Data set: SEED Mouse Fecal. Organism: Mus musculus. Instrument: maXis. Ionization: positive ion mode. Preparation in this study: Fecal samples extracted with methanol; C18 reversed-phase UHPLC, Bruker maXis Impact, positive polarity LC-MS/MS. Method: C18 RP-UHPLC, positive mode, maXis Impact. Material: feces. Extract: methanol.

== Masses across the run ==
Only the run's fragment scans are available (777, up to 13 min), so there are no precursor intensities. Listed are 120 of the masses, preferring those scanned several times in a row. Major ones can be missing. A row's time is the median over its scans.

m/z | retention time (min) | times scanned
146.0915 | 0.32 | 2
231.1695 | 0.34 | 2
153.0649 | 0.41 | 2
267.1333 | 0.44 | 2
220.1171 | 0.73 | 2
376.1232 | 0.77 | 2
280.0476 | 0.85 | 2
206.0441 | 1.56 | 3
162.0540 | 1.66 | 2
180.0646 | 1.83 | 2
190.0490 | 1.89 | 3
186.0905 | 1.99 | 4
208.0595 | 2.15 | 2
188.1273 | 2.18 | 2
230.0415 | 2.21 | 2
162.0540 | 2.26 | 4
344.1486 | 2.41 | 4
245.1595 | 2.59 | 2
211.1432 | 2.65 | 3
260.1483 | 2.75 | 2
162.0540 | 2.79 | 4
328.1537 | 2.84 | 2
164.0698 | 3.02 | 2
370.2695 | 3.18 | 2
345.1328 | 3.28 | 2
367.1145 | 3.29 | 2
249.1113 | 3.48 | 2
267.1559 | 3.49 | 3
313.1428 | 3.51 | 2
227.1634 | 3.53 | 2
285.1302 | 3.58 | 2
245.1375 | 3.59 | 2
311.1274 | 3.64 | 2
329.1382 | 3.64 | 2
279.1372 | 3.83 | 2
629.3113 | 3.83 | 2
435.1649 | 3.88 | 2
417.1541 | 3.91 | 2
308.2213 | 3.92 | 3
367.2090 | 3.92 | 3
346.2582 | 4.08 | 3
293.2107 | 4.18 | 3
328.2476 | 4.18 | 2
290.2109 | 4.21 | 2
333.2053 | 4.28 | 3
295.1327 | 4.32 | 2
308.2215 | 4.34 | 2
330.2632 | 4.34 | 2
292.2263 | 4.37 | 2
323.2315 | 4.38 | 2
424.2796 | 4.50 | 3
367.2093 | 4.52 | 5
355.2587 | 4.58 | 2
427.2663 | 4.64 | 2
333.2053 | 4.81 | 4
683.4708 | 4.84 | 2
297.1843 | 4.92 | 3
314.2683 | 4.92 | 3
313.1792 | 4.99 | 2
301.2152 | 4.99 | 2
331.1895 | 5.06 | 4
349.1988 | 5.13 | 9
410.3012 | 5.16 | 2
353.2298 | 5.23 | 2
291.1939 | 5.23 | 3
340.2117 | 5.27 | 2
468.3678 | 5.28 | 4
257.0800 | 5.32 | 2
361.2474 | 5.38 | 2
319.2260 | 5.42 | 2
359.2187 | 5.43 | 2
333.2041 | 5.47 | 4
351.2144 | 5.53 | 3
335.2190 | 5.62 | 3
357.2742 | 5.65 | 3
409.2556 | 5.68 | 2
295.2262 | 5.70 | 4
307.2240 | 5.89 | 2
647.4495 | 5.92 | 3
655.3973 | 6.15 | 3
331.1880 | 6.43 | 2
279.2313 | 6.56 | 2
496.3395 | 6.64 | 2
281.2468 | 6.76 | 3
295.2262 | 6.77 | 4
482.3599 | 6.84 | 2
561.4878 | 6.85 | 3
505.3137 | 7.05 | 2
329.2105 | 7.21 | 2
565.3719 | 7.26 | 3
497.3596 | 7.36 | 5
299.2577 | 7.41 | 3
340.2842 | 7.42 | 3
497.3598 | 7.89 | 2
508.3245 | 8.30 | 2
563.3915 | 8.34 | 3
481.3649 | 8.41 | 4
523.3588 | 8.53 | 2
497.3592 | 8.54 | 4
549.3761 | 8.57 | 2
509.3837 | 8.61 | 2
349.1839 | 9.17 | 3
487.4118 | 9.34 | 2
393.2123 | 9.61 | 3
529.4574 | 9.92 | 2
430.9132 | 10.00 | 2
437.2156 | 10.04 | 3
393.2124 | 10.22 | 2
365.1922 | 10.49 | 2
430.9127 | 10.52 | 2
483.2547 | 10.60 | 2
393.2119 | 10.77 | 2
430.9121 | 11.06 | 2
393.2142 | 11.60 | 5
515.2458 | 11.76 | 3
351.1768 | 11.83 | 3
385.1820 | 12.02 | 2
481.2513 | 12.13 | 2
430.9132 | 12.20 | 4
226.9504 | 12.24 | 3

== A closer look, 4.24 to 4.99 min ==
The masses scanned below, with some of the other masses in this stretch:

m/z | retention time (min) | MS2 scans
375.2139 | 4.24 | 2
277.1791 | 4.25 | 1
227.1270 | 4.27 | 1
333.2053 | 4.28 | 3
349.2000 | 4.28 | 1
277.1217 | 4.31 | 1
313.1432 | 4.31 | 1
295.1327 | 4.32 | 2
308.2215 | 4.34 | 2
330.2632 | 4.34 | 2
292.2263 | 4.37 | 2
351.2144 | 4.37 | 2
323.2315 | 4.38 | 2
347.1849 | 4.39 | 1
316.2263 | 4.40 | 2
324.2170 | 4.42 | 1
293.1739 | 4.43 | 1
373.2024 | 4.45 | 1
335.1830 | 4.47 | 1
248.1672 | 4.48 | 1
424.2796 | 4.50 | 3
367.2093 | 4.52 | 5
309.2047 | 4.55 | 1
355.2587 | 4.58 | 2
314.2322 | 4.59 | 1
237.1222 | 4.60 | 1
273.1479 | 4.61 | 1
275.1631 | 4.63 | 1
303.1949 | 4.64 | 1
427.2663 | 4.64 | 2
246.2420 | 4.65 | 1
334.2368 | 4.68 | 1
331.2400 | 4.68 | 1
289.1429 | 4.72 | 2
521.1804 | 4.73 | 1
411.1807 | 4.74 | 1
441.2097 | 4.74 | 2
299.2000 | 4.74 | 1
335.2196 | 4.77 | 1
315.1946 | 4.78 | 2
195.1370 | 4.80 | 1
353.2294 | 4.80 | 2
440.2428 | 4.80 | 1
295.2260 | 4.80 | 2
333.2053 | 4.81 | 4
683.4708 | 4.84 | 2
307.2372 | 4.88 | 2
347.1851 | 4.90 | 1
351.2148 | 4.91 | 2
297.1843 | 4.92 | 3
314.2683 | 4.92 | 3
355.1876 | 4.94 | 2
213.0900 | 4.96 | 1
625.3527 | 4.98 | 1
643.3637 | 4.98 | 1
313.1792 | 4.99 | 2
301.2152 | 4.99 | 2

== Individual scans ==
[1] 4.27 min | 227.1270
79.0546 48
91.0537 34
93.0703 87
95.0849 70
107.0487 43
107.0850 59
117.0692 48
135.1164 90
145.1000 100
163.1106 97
Likely formula C12H18O4 ([M+H]+, ion C12H19O4+). (p = 0.89).
Assigned peaks: 163.1106: C11H15O+ (CH2O2 + H2O lost); 145.1000: C11H13+; 135.1164: C10H15+ (C2H4O4 lost); 117.0692: C9H9+; 107.0850: C8H11+; 107.0487: C7H7O+; 95.0849: C7H11+; 93.0703: C7H9+; 91.0537: C7H7+; 79.0546: C6H7+

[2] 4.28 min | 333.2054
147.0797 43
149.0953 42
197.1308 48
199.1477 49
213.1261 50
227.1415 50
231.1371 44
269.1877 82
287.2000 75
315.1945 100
Ion formula C20H29O4+; adduct and structure open. (p = 1.00).
Assigned peaks: 315.1945: C20H27O3+ (H2O lost); 287.2000: C19H27O2+ (CH2O2 lost); 269.1877: C19H25O+ (CH2O2 + H2O lost); 231.1371: C15H19O2+; 227.1415: C16H19O+; 213.1261: C15H17O+; 199.1477: C15H19+; 197.1308: C15H17+; 149.0953: C10H13O+; 147.0797: C10H11O+

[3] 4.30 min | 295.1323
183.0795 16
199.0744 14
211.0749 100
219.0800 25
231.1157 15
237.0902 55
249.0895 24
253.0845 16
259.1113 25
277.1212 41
Ion formula C19H19O3+; adduct and structure open. (p = 1.00).
Assigned peaks: 277.1212: C19H17O2+ (H2O lost); 259.1113: C19H15O+ (2 H2O lost); 253.0845: C16H13O3+ (C3H6 lost); 249.0895: C17H13O2+ (C2H6O lost); 237.0902: C16H13O2+ (C3H6O lost); 231.1157: C18H15+ (CH2O2 + H2O lost); 219.0800: C16H11O+ (C3H8O2 lost); 211.0749: C14H11O2+ (C5H8O lost); 199.0744: C13H11O2+ (C6H8O lost); 183.0795: C13H11O+

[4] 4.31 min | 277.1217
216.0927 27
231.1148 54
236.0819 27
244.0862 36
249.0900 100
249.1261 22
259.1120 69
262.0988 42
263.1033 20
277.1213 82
Ion formula C19H17O2+; adduct and structure open. (p = 1.00).
Assigned peaks: 277.1213: C19H17O2+ (precursor); 249.1261: C18H17O+ (CO lost); 249.0900: C17H13O2+ (C2H4 lost); 244.0862: C18H12O+•; 236.0819: C16H12O2+•; 231.1148: C18H15+ (CH2O2 lost); 216.0927: C17H12+•

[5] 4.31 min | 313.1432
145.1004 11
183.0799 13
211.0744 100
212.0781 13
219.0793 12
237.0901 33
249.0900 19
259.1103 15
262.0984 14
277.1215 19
Likely formula C19H20O4 ([M+H]+, ion C19H21O4+). (p = 0.78).
Assigned peaks: 277.1215: C19H17O2+ (2 H2O lost); 262.0984: C18H14O2+•; 259.1103: C19H15O+ (3 H2O lost); 249.0900: C17H13O2+; 237.0901: C16H13O2+ (C3H8O2 lost); 219.0793: C16H11O+; 211.0744: C14H11O2+; 183.0799: C13H11O+; 145.1004: C11H13+

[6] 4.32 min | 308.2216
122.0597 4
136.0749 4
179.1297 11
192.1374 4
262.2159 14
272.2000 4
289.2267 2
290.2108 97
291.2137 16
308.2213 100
Likely formula C18H29NO3 ([M+H]+, ion C18H30NO3+). (p = 1.00).
Assigned peaks: 308.2213: C18H30NO3+ (precursor); 290.2108: C18H28NO2+ (H2O lost); 272.2000: C18H26NO+ (2 H2O lost); 262.2159: C17H28NO+ (CH2O2 lost); 179.1297: C11H17NO+•; 136.0749: C8H10NO+; 122.0597: C7H8NO+

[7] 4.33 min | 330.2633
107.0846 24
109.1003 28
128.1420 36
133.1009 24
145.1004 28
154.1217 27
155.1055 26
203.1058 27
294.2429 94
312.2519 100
Ion formula C18H36NO4+; adduct and structure open. (p = 0.98).
Possible structures for C18H35NO4 [M+H]+ (probability): 0.14 CC1NC(CCCCCCCCCC(O)CC(=O)O)CCC1O; 0.04 CC(O)C1CCC(CCCCCCCCCC(O)CC(=O)O)N1; 0.82 not listed
Assigned peaks: 312.2519: C18H34NO3+ (H2O lost); 155.1055: C9H15O2+; 154.1217: C9H16NO+; 145.1004: C11H13+; 128.1420: C8H18N+; 109.1003: C8H13+; 107.0846: C8H11+

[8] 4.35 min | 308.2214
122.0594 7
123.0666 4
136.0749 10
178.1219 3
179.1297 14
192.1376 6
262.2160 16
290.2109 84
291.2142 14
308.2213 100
Likely formula C18H29NO3 ([M+H]+, ion C18H30NO3+). (p = 1.00).
Assigned peaks: 308.2213: C18H30NO3+ (precursor); 290.2109: C18H28NO2+ (H2O lost); 262.2160: C17H28NO+ (CH2O2 lost); 192.1376: C12H18NO+; 179.1297: C11H17NO+•; 136.0749: C8H10NO+; 122.0594: C7H8NO+

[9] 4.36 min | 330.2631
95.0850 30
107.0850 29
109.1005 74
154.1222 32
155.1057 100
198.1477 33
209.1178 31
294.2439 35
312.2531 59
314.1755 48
Ion formula C18H36NO4+; adduct and structure open. (p = 1.00).
Assigned peaks: 198.1477: C11H20NO2+; 155.1057: C9H15O2+; 154.1222: C9H16NO+; 109.1005: C8H13+; 107.0850: C8H11+; 95.0850: C7H11+

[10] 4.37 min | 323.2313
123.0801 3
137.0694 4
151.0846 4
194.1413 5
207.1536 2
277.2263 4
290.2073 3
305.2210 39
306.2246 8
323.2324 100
Best ion formula, uncertain: C18H31N2O3+. (p = 0.62).
Possible structures for C18H30N2O3 [M+H]+ (probability): 0.10 CC12CCC(C(=O)N(CC(O)CN3CCCCC3)C1=O)C2(C)C; 0.90 not listed
Assigned peaks: 323.2324: C18H31N2O3+ (precursor); 305.2210: C18H29N2O2+ (H2O lost); 277.2263: C17H29N2O+ (CH2O2 lost); 194.1413: C11H18N2O+•; 137.0694: C7H9N2O+; 123.0801: C8H11O+

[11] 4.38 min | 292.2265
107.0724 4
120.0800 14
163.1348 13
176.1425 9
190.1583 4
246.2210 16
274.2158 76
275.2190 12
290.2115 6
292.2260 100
Likely formula C18H29NO2 ([M+H]+, ion C18H30NO2+). (p = 0.98).
Assigned peaks: 292.2260: C18H30NO2+ (precursor); 274.2158: C18H28NO+ (H2O lost); 246.2210: C17H28N+ (CH2O2 lost); 190.1583: C13H20N+; 176.1425: C12H18N+; 163.1348: C11H17N+•; 120.0800: C8H10N+

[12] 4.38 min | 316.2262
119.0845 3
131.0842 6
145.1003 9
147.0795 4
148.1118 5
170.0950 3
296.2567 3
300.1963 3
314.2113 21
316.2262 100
Ion formula C20H30NO2+; adduct and structure open. (p = 0.98).
Possible structures for C20H29NO2 [M+H]+ (probability): 0.07 CC(C=CC1=C(C)C(O)CCC1(C)C)=CC=CC(C)=CC(N)=O; 0.04 CC12CCC(O)CC1=CCC1C2CCC2(C)C(C#N)C(O)CC12; 0.89 not listed
Assigned peaks: 316.2262: C20H30NO2+ (precursor); 170.0950: C12H12N+; 148.1118: C10H14N+; 147.0795: C10H11O+; 145.1003: C11H13+; 131.0842: C10H11+; 119.0845: C9H11+

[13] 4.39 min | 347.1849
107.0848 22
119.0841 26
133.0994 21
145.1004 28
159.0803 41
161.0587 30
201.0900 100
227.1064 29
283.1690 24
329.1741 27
Ion formula C20H27O5+; adduct and structure open. (p = 0.97).
Assigned peaks: 329.1741: C20H25O4+ (H2O lost); 283.1690: C19H23O2+ (CH2O2 + H2O lost); 227.1064: C15H15O2+; 201.0900: C13H13O2+; 161.0587: C10H9O2+; 159.0803: C11H11O+; 145.1004: C11H13+; 119.0841: C9H11+; 107.0848: C8H11+

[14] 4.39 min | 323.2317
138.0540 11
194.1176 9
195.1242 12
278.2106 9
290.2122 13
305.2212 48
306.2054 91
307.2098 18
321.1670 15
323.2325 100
Likely formula C18H30N2O3 ([M+H]+, ion C18H31N2O3+). (p = 0.82).
Assigned peaks: 323.2325: C18H31N2O3+ (precursor); 306.2054: C18H28NO3+ (NH3 lost); 305.2212: C18H29N2O2+ (H2O lost); 278.2106: C17H28NO2+ (CH3NO lost); 195.1242: C11H17NO2+•; 138.0540: C7H8NO2+

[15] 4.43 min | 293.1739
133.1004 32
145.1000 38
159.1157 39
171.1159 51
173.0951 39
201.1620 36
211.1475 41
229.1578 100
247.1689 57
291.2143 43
Likely formula C17H24O4 ([M+H]+, ion C17H25O4+). (p = 0.92).
Possible structures for C17H24O4 [M+H]+ (probability): 0.40 Aquilarabietic acid K, CC1(C(=O)O)CCCC2(C)C3CCC(=O)CC3C(=O)CC12; 0.06 CC1(C(=O)O)CCCC2(C)C1CCC13OC1C(=O)CCC23; 0.05 CC1(C(=O)O)CCCC2(C)C1CCC1=CC(=O)CCC12O; 0.49 not listed
Assigned peaks: 247.1689: C16H23O2+ (CH2O2 lost); 229.1578: C16H21O+ (CH2O2 + H2O lost); 211.1475: C16H19+; 201.1620: C15H21+ (C2H4O4 lost); 173.0951: C12H13O+; 171.1159: C13H15+; 159.1157: C12H15+; 145.1000: C11H13+

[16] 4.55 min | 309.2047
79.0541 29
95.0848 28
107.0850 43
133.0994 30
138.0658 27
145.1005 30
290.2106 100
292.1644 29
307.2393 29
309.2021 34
Ion formula C18H29O4+; adduct and structure open.

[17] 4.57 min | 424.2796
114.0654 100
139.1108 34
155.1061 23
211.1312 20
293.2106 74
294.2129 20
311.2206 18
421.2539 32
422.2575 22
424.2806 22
Formula C22H37N3O5 ([M+H]+), rings plus double bonds: 6. No structure assigned.
Assigned peaks: 424.2806: C22H38N3O5+ (precursor); 311.2206: C18H31O4+; 293.2106: C18H29O3+; 211.1312: C12H19O3+; 155.1061: C9H15O2+; 139.1108: C9H15O+; 114.0654: C4H8N3O+

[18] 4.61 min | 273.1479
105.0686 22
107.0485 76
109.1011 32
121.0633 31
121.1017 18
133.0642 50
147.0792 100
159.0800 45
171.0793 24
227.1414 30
Ion formula C17H21O3+; adduct and structure open. (p = 0.99).
Assigned peaks: 227.1414: C16H19O+ (CH2O2 lost); 171.0793: C12H11O+; 159.0800: C11H11O+; 147.0792: C10H11O+; 133.0642: C9H9O+; 121.0633: C8H9O+; 109.1011: C8H13+; 107.0485: C7H7O+; 105.0686: C8H9+

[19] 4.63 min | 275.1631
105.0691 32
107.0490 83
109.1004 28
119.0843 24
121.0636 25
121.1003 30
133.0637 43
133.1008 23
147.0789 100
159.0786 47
[M+H]+ of C17H22O3; best candidate, uncertain: Podocarpic acid, CC1(C(=O)O)CCCC2(C)c3cc(O)ccc3CCC12. (p = 0.52).
Possible structures for C17H22O3 [M+H]+ (probability): 0.52 Podocarpic acid, CC1(C(=O)O)CCCC2(C)c3cc(O)ccc3CCC12; 0.16 13-Hydroxy-8,11,13-podocarpatrien-18-oic acid, CC1(C(=O)O)CCCC2(C)c3ccc(O)cc3CCC12; 0.32 not listed
Assigned peaks: 159.0786: C11H11O+; 147.0789: C10H11O+; 133.0637: C9H9O+; 121.1003: C9H13+; 121.0636: C8H9O+; 119.0843: C9H11+; 109.1004: C8H13+; 107.0490: C7H7O+; 105.0691: C8H9+

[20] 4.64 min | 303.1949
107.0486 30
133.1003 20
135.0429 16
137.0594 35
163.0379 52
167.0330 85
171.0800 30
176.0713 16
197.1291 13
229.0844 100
Best ion formula, uncertain: C19H27O3+. Much of the strong signal is not assigned to this ion.

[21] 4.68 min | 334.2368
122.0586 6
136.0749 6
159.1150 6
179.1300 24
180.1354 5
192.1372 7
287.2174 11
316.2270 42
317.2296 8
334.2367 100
Ion formula C20H32NO3+; adduct and structure open.

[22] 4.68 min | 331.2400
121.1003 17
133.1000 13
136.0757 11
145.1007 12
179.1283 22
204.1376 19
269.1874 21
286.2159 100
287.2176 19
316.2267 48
Small ions: 145.1007 C11H13+, 121.1003 C9H13+. No formula scored well. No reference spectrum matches.

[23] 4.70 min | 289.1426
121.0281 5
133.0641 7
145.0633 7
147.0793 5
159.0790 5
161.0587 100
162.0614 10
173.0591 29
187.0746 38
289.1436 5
Ion formula C17H21O4+; adduct and structure open. (p = 1.00). Likely class: Prenol lipids.
Assigned peaks: 289.1436: C17H21O4+ (precursor); 187.0746: C12H11O2+; 173.0591: C11H9O2+; 161.0587: C10H9O2+; 159.0790: C11H11O+; 147.0793: C10H11O+; 145.0633: C10H9O+; 133.0641: C9H9O+; 121.0281: C7H5O2+

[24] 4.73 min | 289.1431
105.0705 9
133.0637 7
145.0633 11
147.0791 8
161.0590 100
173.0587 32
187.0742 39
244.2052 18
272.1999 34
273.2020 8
Likely formula C17H20O4 ([M+H]+, ion C17H21O4+). (p = 0.96). Likely class: Prenol lipids.
Possible structures for C17H20O4 [M+H]+ (probability): 0.43 CC1(C(=O)O)CCCC2(C)c3ccc(O)cc3C(=O)CC12; 0.03 CC1(C(=O)O)CCCC2(C)c3cc(O)ccc3C(=O)CC12 (in silico); 0.54 not listed
Assigned peaks: 187.0742: C12H11O2+; 173.0587: C11H9O2+; 161.0590: C10H9O2+; 147.0791: C10H11O+; 145.0633: C10H9O+; 133.0637: C9H9O+

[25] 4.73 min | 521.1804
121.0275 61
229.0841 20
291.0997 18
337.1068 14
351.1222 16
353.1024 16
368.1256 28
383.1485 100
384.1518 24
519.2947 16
Ion formula C29H29O9+; adduct and structure open. (p = 0.93).
Assigned peaks: 383.1485: C22H23O6+; 351.1222: C21H19O5+; 337.1068: C20H17O5+; 291.0997: C19H15O3+; 229.0841: C14H13O3+; 121.0275: C7H5O2+

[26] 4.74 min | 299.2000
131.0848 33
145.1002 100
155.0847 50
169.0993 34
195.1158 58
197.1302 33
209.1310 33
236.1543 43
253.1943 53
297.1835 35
Ion formula C20H27O2+; adduct and structure open. (p = 0.99).
Assigned peaks: 253.1943: C19H25+ (CH2O2 lost); 236.1543: C18H20+•; 209.1310: C16H17+ (C4H10O2 lost); 195.1158: C15H15+; 169.0993: C13H13+; 155.0847: C12H11+; 145.1002: C11H13+; 131.0848: C10H11+

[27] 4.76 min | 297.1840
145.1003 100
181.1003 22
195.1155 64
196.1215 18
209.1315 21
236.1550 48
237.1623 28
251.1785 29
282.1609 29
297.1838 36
Ion formula C20H25O2+; adduct and structure open. (p = 1.00).
Assigned peaks: 297.1838: C20H25O2+ (precursor); 282.1609: C19H22O2+•; 251.1785: C19H23+ (CH2O2 lost); 237.1623: C18H21+ (C2H4O2 lost); 236.1550: C18H20+•; 209.1315: C16H17+ (C4H8O2 lost); 195.1155: C15H15+; 181.1003: C14H13+; 145.1003: C11H13+

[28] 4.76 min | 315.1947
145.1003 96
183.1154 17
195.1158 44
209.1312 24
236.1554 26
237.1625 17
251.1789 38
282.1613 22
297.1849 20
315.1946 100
Ion formula C20H27O3+; adduct and structure open. (p = 1.00). Likely class: Prenol lipids.
Assigned peaks: 315.1946: C20H27O3+ (precursor); 251.1789: C19H23+ (CH2O2 + H2O lost); 237.1625: C18H21+ (C2H6O3 lost); 236.1554: C18H20+•; 209.1312: C16H17+; 195.1158: C15H15+; 183.1154: C14H15+; 145.1003: C11H13+

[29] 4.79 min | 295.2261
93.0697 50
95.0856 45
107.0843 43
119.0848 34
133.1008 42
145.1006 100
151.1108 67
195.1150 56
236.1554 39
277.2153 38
Ion formula C18H31O3+; adduct and structure open. (p = 1.00).
Assigned peaks: 277.2153: C18H29O2+ (H2O lost); 151.1108: C10H15O+; 145.1006: C11H13+; 119.0848: C9H11+; 107.0843: C8H11+; 95.0856: C7H11+; 93.0697: C7H9+

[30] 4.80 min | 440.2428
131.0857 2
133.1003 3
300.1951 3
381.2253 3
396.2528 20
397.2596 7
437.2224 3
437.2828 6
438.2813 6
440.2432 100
Precursor loses CO2 to 396.2528. No formula scored well. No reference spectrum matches.

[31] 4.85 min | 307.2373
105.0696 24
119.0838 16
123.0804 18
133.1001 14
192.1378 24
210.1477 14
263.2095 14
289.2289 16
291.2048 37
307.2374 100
Best ion formula, uncertain: C18H31N2O2+. (p = 0.80).
Assigned peaks: 307.2374: C18H31N2O2+ (precursor); 291.2048: C17H27N2O2+ (CH4 lost); 263.2095: C16H27N2O+ (C2H4O lost); 210.1477: C12H20NO2+ (C6H11N lost); 192.1378: C12H18NO+; 123.0804: C8H11O+; 105.0696: C8H9+

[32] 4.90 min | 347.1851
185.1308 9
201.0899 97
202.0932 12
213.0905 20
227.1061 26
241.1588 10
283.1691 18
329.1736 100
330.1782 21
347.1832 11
Likely formula C20H26O5 ([M+H]+, ion C20H27O5+). (p = 0.93). Likely class: Prenol lipids.
Assigned peaks: 347.1832: C20H27O5+ (precursor); 329.1736: C20H25O4+ (H2O lost); 227.1061: C15H15O2+; 213.0905: C14H13O2+; 201.0899: C13H13O2+; 185.1308: C14H17+

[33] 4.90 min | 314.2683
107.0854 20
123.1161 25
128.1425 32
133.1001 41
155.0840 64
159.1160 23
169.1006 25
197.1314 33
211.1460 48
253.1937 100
Best ion formula, uncertain: C18H36NO3+.

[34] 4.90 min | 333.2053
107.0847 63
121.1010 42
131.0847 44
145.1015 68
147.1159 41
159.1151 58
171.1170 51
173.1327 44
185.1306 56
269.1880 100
Ion formula C20H29O4+; adduct and structure open. (p = 1.00).
Assigned peaks: 269.1880: C19H25O+ (CH2O2 + H2O lost); 185.1306: C14H17+; 159.1151: C12H15+; 147.1159: C11H15+; 131.0847: C10H11+; 121.1010: C9H13+; 107.0847: C8H11+

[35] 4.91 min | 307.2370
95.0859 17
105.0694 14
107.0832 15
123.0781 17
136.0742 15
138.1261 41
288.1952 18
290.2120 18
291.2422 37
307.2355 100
Ion formula C18H31N2O2+; adduct and structure open.

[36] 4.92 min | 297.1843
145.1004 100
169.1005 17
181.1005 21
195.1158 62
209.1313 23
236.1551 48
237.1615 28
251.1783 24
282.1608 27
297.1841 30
Ion formula C20H25O2+; adduct and structure open. (p = 1.00).
Assigned peaks: 297.1841: C20H25O2+ (precursor); 282.1608: C19H22O2+•; 251.1783: C19H23+ (CH2O2 lost); 237.1615: C18H21+ (C2H4O2 lost); 236.1551: C18H20+•; 209.1313: C16H17+ (C4H8O2 lost); 195.1158: C15H15+; 181.1005: C14H13+; 169.1005: C13H13+; 145.1004: C11H13+

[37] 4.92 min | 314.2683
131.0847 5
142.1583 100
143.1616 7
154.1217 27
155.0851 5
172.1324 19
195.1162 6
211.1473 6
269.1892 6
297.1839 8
Ion formula C18H36NO3+; adduct and structure open. (p = 0.99).
Assigned peaks: 172.1324: C9H18NO2+; 154.1217: C9H16NO+; 142.1583: C9H20N+; 131.0847: C10H11+

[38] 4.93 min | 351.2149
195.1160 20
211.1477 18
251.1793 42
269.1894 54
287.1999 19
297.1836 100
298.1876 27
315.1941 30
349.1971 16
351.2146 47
Likely formula C20H30O5 ([M+H]+, ion C20H31O5+). (p = 0.93).
Assigned peaks: 351.2146: C20H31O5+ (precursor); 315.1941: C20H27O3+ (2 H2O lost); 297.1836: C20H25O2+ (3 H2O lost); 287.1999: C19H27O2+ (CH2O2 + H2O lost); 269.1894: C19H25O+

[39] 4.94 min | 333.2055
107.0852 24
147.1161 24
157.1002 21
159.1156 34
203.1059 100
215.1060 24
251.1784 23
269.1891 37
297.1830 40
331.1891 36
Ion formula C20H29O4+; adduct and structure open. (p = 1.00).
Assigned peaks: 297.1830: C20H25O2+ (2 H2O lost); 269.1891: C19H25O+ (CH2O2 + H2O lost); 251.1784: C19H23+; 215.1060: C14H15O2+; 203.1059: C13H15O2+; 159.1156: C12H15+; 157.1002: C12H13+; 147.1161: C11H15+; 107.0852: C8H11+

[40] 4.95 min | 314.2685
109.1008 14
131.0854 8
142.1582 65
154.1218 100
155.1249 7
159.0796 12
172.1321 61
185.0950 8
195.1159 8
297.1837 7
Ion formula C18H36NO3+; adduct and structure open. (p = 0.99).
Assigned peaks: 172.1321: C9H18NO2+; 154.1218: C9H16NO+; 142.1582: C9H20N+; 131.0854: C10H11+; 109.1008: C8H13+

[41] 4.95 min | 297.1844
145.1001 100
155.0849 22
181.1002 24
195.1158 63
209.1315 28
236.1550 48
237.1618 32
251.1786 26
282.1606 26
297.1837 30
Ion formula C20H25O2+; adduct and structure open. (p = 1.00).
Assigned peaks: 297.1837: C20H25O2+ (precursor); 282.1606: C19H22O2+•; 251.1786: C19H23+ (CH2O2 lost); 237.1618: C18H21+ (C2H4O2 lost); 236.1550: C18H20+•; 209.1315: C16H17+ (C4H8O2 lost); 195.1158: C15H15+; 181.1002: C14H13+; 155.0849: C12H11+; 145.1001: C11H13+

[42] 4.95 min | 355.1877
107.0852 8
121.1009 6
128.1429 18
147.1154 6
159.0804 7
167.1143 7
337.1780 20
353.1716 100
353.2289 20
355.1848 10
Ion formula C20H28NaO4+; adduct and structure open. This scan alone may not settle the call.

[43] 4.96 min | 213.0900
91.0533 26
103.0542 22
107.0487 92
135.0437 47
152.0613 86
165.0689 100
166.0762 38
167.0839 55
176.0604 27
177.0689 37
Ion formula C14H13O2+; adduct and structure open. (p = 1.00).
Assigned peaks: 177.0689: C14H9+ (2 H2O lost); 176.0604: C14H8+•; 167.0839: C13H11+ (CH2O2 lost); 166.0762: C13H10+•; 165.0689: C13H9+ (CH4O2 lost); 152.0613: C12H8+•; 135.0437: C8H7O2+ (C6H6 lost); 107.0487: C7H7O+; 103.0542: C8H7+; 91.0533: C7H7+

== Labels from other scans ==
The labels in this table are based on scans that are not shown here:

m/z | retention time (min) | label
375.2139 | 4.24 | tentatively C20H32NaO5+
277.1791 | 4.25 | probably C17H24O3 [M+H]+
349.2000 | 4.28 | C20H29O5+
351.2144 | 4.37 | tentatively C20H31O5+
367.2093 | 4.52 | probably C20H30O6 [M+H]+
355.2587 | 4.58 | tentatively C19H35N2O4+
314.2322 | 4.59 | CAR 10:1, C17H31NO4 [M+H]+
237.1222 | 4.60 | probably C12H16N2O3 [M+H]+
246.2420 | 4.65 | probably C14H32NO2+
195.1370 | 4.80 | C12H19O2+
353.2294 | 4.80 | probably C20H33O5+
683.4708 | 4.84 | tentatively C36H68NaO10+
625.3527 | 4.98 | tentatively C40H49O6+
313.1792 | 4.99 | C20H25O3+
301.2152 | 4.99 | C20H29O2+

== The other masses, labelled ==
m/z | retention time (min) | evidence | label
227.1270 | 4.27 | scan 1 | probably C12H18O4 [M+H]+
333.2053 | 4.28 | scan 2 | C20H29O4+
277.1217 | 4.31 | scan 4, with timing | probably [M+H-2H2O]+ of the molecule that gives 313.1432 (C19H20O4)
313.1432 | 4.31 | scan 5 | probably C19H20O4 [M+H]+
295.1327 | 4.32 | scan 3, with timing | probably [M+H-H2O]+ of the molecule that gives 313.1432 (C19H20O4)
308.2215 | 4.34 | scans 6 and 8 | probably C18H29NO3 [M+H]+
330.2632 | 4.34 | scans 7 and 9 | C18H36NO4+
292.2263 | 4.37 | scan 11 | probably C18H29NO2 [M+H]+
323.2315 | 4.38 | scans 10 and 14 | probably C18H30N2O3 [M+H]+
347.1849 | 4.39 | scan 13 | C20H27O5+
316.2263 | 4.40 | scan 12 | C20H30NO2+
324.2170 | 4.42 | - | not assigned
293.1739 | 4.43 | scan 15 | probably C17H24O4 [M+H]+
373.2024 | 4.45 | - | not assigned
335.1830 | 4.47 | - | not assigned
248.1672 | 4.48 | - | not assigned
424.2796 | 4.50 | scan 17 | probably C22H37N3O5 [M+H]+
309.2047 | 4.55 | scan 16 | probably C18H29O4+
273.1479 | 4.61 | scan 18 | C17H21O3+
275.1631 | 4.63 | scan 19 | tentatively Podocarpic acid, C17H22O3 [M+H]+
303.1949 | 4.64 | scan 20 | tentatively C19H27O3+ (the spectrum may be mixed)
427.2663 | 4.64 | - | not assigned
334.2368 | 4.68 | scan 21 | probably C20H32NO3+
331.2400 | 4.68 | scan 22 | not assigned
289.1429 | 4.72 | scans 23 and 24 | probably C17H20O4 [M+H]+
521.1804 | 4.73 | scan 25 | C29H29O9+
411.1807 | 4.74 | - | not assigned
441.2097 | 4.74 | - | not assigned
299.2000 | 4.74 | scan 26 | C20H27O2+
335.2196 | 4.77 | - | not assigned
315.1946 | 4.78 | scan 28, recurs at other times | C20H27O3+ (perhaps background, or a peak's tail)
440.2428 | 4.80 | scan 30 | not assigned
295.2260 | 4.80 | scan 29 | C18H31O3+
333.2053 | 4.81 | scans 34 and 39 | C20H29O4+
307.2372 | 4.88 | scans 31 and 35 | tentatively C18H31N2O2+
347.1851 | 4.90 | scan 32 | probably C20H26O5 [M+H]+
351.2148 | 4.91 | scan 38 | probably C20H30O5 [M+H]+
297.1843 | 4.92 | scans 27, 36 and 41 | C20H25O2+
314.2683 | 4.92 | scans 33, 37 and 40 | tentatively C18H36NO3+
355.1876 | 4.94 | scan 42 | probably C20H28NaO4+
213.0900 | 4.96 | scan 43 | C14H13O2+
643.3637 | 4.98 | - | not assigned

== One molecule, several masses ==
- At 4.31 min, 3 masses probably come from one molecule, C19H20O4: 313.1432 [M+H]+, 295.1327 [M+H-H2O]+ and 277.1217 [M+H-2H2O]+.